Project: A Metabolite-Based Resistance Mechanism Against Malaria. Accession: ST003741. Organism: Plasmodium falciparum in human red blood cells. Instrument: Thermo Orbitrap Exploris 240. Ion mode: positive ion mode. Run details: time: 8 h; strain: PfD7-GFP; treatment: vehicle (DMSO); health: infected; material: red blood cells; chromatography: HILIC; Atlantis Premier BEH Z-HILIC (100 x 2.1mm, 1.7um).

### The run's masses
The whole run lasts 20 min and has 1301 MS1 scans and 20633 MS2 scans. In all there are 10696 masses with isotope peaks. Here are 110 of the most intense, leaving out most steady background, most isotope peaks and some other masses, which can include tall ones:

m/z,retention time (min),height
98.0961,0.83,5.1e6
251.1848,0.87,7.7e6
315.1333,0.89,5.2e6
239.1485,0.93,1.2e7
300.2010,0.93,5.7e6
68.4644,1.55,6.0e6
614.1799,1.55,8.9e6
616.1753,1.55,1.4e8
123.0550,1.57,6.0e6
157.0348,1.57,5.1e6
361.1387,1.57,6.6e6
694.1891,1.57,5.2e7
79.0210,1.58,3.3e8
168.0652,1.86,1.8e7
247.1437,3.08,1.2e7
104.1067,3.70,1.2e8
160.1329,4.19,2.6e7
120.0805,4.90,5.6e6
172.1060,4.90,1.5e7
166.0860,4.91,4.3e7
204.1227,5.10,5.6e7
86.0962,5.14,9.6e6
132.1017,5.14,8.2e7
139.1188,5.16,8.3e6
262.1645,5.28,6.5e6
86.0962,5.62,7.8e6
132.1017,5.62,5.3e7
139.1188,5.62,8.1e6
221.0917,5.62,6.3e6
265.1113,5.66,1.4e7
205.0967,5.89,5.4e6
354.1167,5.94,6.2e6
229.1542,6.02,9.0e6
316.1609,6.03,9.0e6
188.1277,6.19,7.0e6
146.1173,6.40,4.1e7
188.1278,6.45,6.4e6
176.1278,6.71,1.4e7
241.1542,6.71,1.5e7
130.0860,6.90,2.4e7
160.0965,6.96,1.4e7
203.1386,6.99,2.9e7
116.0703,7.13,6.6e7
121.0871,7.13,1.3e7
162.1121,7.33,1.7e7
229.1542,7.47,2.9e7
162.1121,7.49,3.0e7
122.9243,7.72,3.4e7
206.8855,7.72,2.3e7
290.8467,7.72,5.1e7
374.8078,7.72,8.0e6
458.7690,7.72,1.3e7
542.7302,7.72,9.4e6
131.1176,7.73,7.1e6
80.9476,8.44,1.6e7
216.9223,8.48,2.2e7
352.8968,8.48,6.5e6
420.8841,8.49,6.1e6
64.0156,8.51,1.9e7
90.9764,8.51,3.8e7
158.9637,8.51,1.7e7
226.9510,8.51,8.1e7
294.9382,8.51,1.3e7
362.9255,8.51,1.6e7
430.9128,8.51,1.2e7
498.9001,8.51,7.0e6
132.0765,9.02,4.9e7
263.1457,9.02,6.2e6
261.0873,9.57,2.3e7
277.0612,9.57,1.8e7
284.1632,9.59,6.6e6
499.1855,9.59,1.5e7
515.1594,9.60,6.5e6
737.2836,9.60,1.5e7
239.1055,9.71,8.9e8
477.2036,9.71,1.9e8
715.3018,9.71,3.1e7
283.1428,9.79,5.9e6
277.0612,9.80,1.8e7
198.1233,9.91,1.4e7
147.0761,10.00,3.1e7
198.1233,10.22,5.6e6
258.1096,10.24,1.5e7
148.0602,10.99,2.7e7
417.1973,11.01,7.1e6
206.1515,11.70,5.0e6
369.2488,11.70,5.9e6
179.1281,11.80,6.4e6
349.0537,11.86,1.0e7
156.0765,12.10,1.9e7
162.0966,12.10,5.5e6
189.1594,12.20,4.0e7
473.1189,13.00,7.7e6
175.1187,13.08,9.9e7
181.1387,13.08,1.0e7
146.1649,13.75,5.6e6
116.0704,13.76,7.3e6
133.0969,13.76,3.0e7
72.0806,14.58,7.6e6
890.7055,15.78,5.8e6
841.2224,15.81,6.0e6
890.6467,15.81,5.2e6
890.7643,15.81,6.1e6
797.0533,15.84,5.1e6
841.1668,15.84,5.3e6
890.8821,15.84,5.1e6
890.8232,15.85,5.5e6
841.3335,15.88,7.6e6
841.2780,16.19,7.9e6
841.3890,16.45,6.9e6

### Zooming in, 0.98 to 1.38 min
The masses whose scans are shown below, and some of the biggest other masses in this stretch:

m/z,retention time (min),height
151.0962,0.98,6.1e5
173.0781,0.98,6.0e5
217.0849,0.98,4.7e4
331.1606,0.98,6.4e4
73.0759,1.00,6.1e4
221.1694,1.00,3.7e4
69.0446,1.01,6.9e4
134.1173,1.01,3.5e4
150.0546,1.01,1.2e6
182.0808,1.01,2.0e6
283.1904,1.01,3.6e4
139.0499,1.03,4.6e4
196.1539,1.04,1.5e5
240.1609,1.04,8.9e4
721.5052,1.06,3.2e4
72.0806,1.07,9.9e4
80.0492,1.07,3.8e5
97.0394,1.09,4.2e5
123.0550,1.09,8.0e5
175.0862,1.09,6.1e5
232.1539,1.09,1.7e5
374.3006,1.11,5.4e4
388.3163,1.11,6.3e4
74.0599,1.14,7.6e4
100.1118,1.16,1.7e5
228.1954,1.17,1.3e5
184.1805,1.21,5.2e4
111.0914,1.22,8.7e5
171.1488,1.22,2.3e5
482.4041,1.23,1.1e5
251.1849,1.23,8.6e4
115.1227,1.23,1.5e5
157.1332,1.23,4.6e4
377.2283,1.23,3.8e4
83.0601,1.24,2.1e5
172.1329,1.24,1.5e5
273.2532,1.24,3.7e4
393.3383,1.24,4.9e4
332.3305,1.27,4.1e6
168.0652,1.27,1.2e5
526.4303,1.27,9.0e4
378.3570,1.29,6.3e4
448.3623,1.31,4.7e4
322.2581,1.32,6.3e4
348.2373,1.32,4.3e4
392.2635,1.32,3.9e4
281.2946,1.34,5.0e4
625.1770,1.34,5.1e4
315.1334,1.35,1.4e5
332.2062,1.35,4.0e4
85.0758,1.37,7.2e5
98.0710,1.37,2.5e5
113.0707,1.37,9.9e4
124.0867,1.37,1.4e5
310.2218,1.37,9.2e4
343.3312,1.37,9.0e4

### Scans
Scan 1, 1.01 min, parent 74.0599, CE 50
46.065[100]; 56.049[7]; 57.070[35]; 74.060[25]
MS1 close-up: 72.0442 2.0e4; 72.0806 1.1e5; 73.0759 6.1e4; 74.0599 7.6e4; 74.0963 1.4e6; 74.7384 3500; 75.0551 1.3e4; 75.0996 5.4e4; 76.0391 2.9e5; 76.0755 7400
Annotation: C3H8NO+; most likely C3H7NO as [M+H]+. No structure assigned. The spectrum may be mixed.
Peaks:
46.065 = C2H8N+ (CO lost)
56.049 = C3H6N+ (H2O lost)
74.060 = C3H8NO+ (precursor)
Ranked candidates for C3H7NO [M+H]+:
0.49 Dimethylformamide, CN(C)C=O
0.11 N-Methylacetamide, CNC(C)=O
0.40 something else

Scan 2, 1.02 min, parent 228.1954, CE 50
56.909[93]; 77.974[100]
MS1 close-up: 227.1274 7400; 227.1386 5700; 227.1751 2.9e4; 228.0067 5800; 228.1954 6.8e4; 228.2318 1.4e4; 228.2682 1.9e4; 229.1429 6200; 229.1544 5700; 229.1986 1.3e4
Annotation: Ion formula C13H26NO2+; adduct and structure open. A better scan would help confirm this. Much of the strong signal is not assigned to this ion.

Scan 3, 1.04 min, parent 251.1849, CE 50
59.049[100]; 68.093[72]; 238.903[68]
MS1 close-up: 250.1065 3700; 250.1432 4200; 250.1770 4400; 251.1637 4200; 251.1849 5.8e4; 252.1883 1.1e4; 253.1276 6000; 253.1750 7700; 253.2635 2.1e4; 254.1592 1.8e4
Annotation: Ion formula C12H27O5+; adduct and structure open. A better scan would help confirm this. Much of the strong signal is not assigned to this ion.

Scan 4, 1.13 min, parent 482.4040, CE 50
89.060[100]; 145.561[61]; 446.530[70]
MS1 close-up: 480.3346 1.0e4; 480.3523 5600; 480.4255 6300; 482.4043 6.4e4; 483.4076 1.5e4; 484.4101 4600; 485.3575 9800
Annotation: Ion formula C25H56NO7+; adduct and structure open. A better scan would help confirm this. Much of the strong signal is not assigned to this ion.

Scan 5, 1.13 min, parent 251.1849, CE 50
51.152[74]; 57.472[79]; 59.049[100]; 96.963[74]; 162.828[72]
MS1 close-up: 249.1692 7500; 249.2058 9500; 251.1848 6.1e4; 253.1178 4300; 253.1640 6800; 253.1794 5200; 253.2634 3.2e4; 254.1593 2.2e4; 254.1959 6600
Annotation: Tentative composition C12H27O5+. Much of the strong signal is not assigned to this ion.

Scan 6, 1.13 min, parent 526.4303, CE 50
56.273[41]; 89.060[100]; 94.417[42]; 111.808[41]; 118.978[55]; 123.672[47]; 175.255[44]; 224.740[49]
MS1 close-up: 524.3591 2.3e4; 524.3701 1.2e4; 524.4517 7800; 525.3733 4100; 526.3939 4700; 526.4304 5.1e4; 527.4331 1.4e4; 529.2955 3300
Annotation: Ion formula C27H60NO8+; adduct and structure open. A better scan would help confirm this. Much of the strong signal is not assigned to this ion.

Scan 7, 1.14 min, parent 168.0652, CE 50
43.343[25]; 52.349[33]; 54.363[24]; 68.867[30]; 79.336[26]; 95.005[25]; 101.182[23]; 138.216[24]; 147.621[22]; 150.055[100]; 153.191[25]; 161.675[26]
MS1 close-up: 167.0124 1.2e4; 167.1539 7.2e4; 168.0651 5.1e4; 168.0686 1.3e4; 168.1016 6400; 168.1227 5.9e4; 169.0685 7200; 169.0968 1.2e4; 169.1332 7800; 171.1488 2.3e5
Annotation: C8H10NO3+; most likely C8H9NO3 as [M+H]+. No structure assigned. Much of the strong signal is not assigned to this ion. The spectrum may be mixed.

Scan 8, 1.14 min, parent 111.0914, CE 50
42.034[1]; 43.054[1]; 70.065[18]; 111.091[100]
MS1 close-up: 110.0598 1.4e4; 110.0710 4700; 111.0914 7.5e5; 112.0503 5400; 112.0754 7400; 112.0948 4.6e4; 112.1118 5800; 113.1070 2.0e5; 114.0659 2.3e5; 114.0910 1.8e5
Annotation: Ion formula C6H11N2+; adduct and structure open.
Peaks:
42.034 = C2H4N+ (C4H7N lost)
43.054 = C3H7+ (C3H4N2 lost)
70.065 = C4H8N+ (C2H3N lost)
111.091 = C6H11N2+ (precursor)

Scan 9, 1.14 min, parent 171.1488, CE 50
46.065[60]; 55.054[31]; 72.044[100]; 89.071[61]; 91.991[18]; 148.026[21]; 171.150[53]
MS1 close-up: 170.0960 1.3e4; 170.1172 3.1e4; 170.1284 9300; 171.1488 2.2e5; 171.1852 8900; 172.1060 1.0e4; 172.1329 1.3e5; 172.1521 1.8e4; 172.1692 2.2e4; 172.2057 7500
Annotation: 3-Cyclohexyl-1,1-dimethylurea, CN(C)C(=O)NC1CCCCC1; C9H18N2O, [M+H]+. No standard was run. Class: Organic carbonic acids and derivatives.
Peaks:
46.065 = C2H8N+ (C7H11NO lost)
55.054 = C4H7+ (C5H12N2O lost)
72.044 = C3H6NO+ (C6H13N lost)
89.071 = C3H9N2O+ (C6H10 lost)
171.150 = C9H19N2O+ (precursor)
Ranked candidates for C9H18N2O [M+H]+:
0.90 3-Cyclohexyl-1,1-dimethylurea, CN(C)C(=O)NC1CCCCC1
0.10 something else

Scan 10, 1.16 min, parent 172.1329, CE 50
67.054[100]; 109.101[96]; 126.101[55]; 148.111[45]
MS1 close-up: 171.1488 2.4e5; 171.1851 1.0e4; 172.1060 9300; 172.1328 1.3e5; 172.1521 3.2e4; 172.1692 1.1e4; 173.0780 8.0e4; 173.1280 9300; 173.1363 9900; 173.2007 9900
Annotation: Ion formula C9H18NO2+; adduct and structure open. Class: Carboxylic acids and derivatives.
Peaks:
67.054 = C5H7+ (C4H11NO2 lost)
109.101 = C8H13+ (CH5NO2 lost)

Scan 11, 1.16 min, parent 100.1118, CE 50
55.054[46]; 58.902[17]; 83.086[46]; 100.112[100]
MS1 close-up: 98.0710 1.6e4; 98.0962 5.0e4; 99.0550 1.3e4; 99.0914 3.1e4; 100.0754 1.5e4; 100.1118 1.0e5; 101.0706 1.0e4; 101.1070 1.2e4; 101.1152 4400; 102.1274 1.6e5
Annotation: Ion formula C6H14N+; adduct and structure open.
Peaks:
55.054 = C4H7+ (C2H7N lost)
83.086 = C6H11+ (NH3 lost)
100.112 = C6H14N+ (precursor)

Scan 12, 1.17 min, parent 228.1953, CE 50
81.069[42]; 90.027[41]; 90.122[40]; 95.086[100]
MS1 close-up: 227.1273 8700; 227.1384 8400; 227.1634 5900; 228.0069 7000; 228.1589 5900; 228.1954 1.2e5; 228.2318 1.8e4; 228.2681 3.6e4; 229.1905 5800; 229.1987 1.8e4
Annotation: Ion formula C13H26NO2+; adduct and structure open.
Peaks:
81.069 = C6H9+ (C7H17NO2 lost)
95.086 = C7H11+ (C6H15NO2 lost)

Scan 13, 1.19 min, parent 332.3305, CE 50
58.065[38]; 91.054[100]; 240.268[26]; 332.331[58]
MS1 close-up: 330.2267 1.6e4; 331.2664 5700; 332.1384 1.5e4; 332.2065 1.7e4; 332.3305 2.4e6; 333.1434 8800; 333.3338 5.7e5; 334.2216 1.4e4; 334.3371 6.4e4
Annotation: Ion formula C23H42N+; adduct and structure open. Class: Benzene and substituted derivatives.
Peaks:
58.065 = C3H8N+
91.054 = C7H7+
240.268 = C16H34N+ (C7H8 lost)
332.331 = C23H42N+ (precursor)

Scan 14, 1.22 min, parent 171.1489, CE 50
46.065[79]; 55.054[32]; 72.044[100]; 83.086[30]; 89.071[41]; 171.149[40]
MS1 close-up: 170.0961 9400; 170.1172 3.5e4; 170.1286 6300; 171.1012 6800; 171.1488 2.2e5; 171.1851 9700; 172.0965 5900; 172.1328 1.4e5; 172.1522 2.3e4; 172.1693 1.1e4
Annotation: 3-Cyclohexyl-1,1-dimethylurea, CN(C)C(=O)NC1CCCCC1; C9H18N2O, [M+H]+. No standard was run. Class: Organic carbonic acids and derivatives.
Peaks:
46.065 = C2H8N+ (C7H11NO lost)
55.054 = C4H7+ (C5H12N2O lost)
72.044 = C3H6NO+ (C6H13N lost)
83.086 = C6H11+ from *C1CCCCC1
89.071 = C3H9N2O+ (C6H10 lost)
171.149 = C9H19N2O+ (precursor)
Ranked candidates for C9H18N2O [M+H]+:
0.92 3-Cyclohexyl-1,1-dimethylurea, CN(C)C(=O)NC1CCCCC1
0.08 something else

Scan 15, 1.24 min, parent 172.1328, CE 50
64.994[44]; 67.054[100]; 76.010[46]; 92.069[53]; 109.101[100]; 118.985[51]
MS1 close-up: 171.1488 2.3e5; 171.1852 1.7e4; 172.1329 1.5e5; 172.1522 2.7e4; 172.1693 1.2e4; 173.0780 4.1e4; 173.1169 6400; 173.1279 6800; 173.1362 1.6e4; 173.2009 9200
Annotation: Ion formula C9H18NO2+; adduct and structure open.
Peaks:
67.054 = C5H7+ (C4H11NO2 lost)
109.101 = C8H13+ (CH5NO2 lost)

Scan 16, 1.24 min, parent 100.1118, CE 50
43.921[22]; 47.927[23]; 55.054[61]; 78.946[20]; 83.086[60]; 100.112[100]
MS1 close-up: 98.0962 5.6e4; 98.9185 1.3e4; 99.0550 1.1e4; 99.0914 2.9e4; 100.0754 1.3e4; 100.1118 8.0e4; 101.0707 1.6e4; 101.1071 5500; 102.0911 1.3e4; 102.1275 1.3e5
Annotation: Ion formula C6H14N+; adduct and structure open.
Peaks:
55.054 = C4H7+ (C2H7N lost)
83.086 = C6H11+ (NH3 lost)
100.112 = C6H14N+ (precursor)

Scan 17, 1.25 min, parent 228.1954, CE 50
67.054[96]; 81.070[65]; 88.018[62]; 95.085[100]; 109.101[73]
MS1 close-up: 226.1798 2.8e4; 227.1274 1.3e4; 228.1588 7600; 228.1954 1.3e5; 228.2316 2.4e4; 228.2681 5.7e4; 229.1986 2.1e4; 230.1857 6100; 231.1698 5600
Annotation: Ion formula C13H26NO2+; adduct and structure open.
Peaks:
67.054 = C5H7+ (C8H19NO2 lost)
81.070 = C6H9+ (C7H17NO2 lost)
95.085 = C7H11+ (C6H15NO2 lost)
109.101 = C8H13+ (C5H13NO2 lost)

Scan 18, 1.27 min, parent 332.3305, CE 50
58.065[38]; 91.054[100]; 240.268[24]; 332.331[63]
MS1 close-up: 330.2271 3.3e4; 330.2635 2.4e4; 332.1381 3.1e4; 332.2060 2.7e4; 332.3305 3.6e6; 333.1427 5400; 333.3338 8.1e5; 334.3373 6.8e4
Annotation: [M]+ of C23H42N: Benzyl-dimethyl-tetradecylammonium, CCCCCCCCCCCCCC[N+](C)(C)Cc1ccccc1, or an isomer much like it. Class: Benzene and substituted derivatives.
Peaks:
58.065 = C3H8N+
91.054 = C7H7+
240.268 = C16H34N+ (C7H8 lost)
332.331 = C23H42N+ (precursor)

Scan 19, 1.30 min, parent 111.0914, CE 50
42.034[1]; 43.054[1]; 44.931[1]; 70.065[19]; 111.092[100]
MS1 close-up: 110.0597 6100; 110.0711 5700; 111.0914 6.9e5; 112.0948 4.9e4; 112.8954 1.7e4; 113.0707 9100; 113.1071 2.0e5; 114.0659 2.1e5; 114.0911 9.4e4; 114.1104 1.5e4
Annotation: Ion formula C6H11N2+; adduct and structure open.
Peaks:
42.034 = C2H4N+ (C4H7N lost)
43.054 = C3H7+ (C3H4N2 lost)
70.065 = C4H8N+ (C2H3N lost)
111.092 = C6H11N2+ (precursor)

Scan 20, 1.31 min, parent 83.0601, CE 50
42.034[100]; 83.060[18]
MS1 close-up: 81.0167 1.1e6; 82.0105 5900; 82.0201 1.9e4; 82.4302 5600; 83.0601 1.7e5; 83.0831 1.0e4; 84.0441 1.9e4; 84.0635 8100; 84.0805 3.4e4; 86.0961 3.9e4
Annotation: Ion formula C4H7N2+; adduct and structure open.
Peaks:
42.034 = C2H4N+ (C2H3N lost)
83.060 = C4H7N2+ (precursor)

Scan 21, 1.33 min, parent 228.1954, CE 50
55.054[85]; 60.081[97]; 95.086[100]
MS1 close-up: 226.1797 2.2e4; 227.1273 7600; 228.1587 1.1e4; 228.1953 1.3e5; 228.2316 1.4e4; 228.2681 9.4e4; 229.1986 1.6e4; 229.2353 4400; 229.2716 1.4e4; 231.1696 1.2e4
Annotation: Ion formula C13H26NO2+; adduct and structure open.
Peaks:
55.054 = C4H7+ (C9H19NO2 lost)
60.081 = C3H10N+ (C10H16O2 lost)
95.086 = C7H11+ (C6H15NO2 lost)

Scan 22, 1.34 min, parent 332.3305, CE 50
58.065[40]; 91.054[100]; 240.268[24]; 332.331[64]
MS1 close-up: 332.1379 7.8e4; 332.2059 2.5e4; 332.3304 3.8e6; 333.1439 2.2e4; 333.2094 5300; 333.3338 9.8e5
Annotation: [M]+ of C23H42N: Benzyl-dimethyl-tetradecylammonium, CCCCCCCCCCCCCC[N+](C)(C)Cc1ccccc1, or an isomer much like it. Class: Benzene and substituted derivatives.
Peaks:
58.065 = C3H8N+
91.054 = C7H7+
240.268 = C16H34N+ (C7H8 lost)
332.331 = C23H42N+ (precursor)

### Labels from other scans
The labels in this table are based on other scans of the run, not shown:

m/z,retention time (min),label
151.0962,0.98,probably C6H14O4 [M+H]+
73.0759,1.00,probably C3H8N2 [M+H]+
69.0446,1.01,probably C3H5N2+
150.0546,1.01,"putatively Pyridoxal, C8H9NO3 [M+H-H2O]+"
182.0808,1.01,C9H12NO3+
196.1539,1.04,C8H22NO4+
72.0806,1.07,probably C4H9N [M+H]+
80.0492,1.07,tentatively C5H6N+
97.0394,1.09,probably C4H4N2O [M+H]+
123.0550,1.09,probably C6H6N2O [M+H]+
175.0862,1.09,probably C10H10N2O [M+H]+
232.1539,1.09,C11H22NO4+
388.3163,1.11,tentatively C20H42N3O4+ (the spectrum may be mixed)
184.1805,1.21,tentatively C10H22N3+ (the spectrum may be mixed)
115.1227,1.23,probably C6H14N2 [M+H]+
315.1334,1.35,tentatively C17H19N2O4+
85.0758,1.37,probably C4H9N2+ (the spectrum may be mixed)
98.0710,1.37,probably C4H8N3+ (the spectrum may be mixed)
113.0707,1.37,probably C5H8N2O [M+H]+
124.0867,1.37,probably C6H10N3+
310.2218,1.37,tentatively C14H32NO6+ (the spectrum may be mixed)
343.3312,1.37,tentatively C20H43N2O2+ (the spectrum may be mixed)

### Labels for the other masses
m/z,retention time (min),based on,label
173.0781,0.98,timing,probably [M+Na]+ of the molecule that gives 151.0962 (C6H14O4)
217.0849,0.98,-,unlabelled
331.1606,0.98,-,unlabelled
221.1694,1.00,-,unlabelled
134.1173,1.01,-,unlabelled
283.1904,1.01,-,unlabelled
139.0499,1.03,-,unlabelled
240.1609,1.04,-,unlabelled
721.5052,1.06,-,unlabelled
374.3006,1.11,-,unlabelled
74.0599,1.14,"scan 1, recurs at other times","probably C3H7NO [M+H]+ (the spectrum may be mixed) (perhaps background, or a peak's tail)"
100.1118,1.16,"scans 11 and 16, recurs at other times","C6H14N+ (perhaps background, or a peak's tail)"
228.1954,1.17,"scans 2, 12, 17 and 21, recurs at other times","probably C13H26NO2+ (the spectrum may be mixed) (perhaps background, or a peak's tail)"
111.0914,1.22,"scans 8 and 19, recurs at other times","C6H11N2+ (perhaps background, or a peak's tail)"
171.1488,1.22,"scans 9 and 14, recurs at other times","3-Cyclohexyl-1,1-dimethylurea, C9H18N2O [M+H]+ (perhaps background, or a peak's tail)"
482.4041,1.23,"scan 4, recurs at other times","probably C25H56NO7+ (the spectrum may be mixed) (perhaps background, or a peak's tail)"
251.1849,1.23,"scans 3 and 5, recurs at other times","probably C12H27O5+ (the spectrum may be mixed) (perhaps background, or a peak's tail)"
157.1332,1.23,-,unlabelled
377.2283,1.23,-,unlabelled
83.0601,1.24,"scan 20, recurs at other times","C4H7N2+ (perhaps background, or a peak's tail)"
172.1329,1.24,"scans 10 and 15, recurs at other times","C9H18NO2+ (perhaps background, or a peak's tail)"
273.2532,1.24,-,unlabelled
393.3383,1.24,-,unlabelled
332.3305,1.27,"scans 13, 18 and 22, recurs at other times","Benzyl-dimethyl-tetradecylammonium or an isomer, C23H42N [M]+, usually a lab contaminant (perhaps background, or a peak's tail)"
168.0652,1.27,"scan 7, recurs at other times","probably C8H9NO3 [M+H]+ (the spectrum may be mixed) (perhaps background, or a peak's tail)"
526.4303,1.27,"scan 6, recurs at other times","probably C27H60NO8+ (the spectrum may be mixed) (perhaps background, or a peak's tail)"
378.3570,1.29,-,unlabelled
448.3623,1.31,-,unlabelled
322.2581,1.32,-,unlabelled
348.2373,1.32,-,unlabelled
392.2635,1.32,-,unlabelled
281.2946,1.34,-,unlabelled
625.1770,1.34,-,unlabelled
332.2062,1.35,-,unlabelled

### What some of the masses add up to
- At 0.98 min, 2 masses probably come from one molecule, C6H14O4: 151.0962 [M+H]+ and 173.0781 [M+Na]+.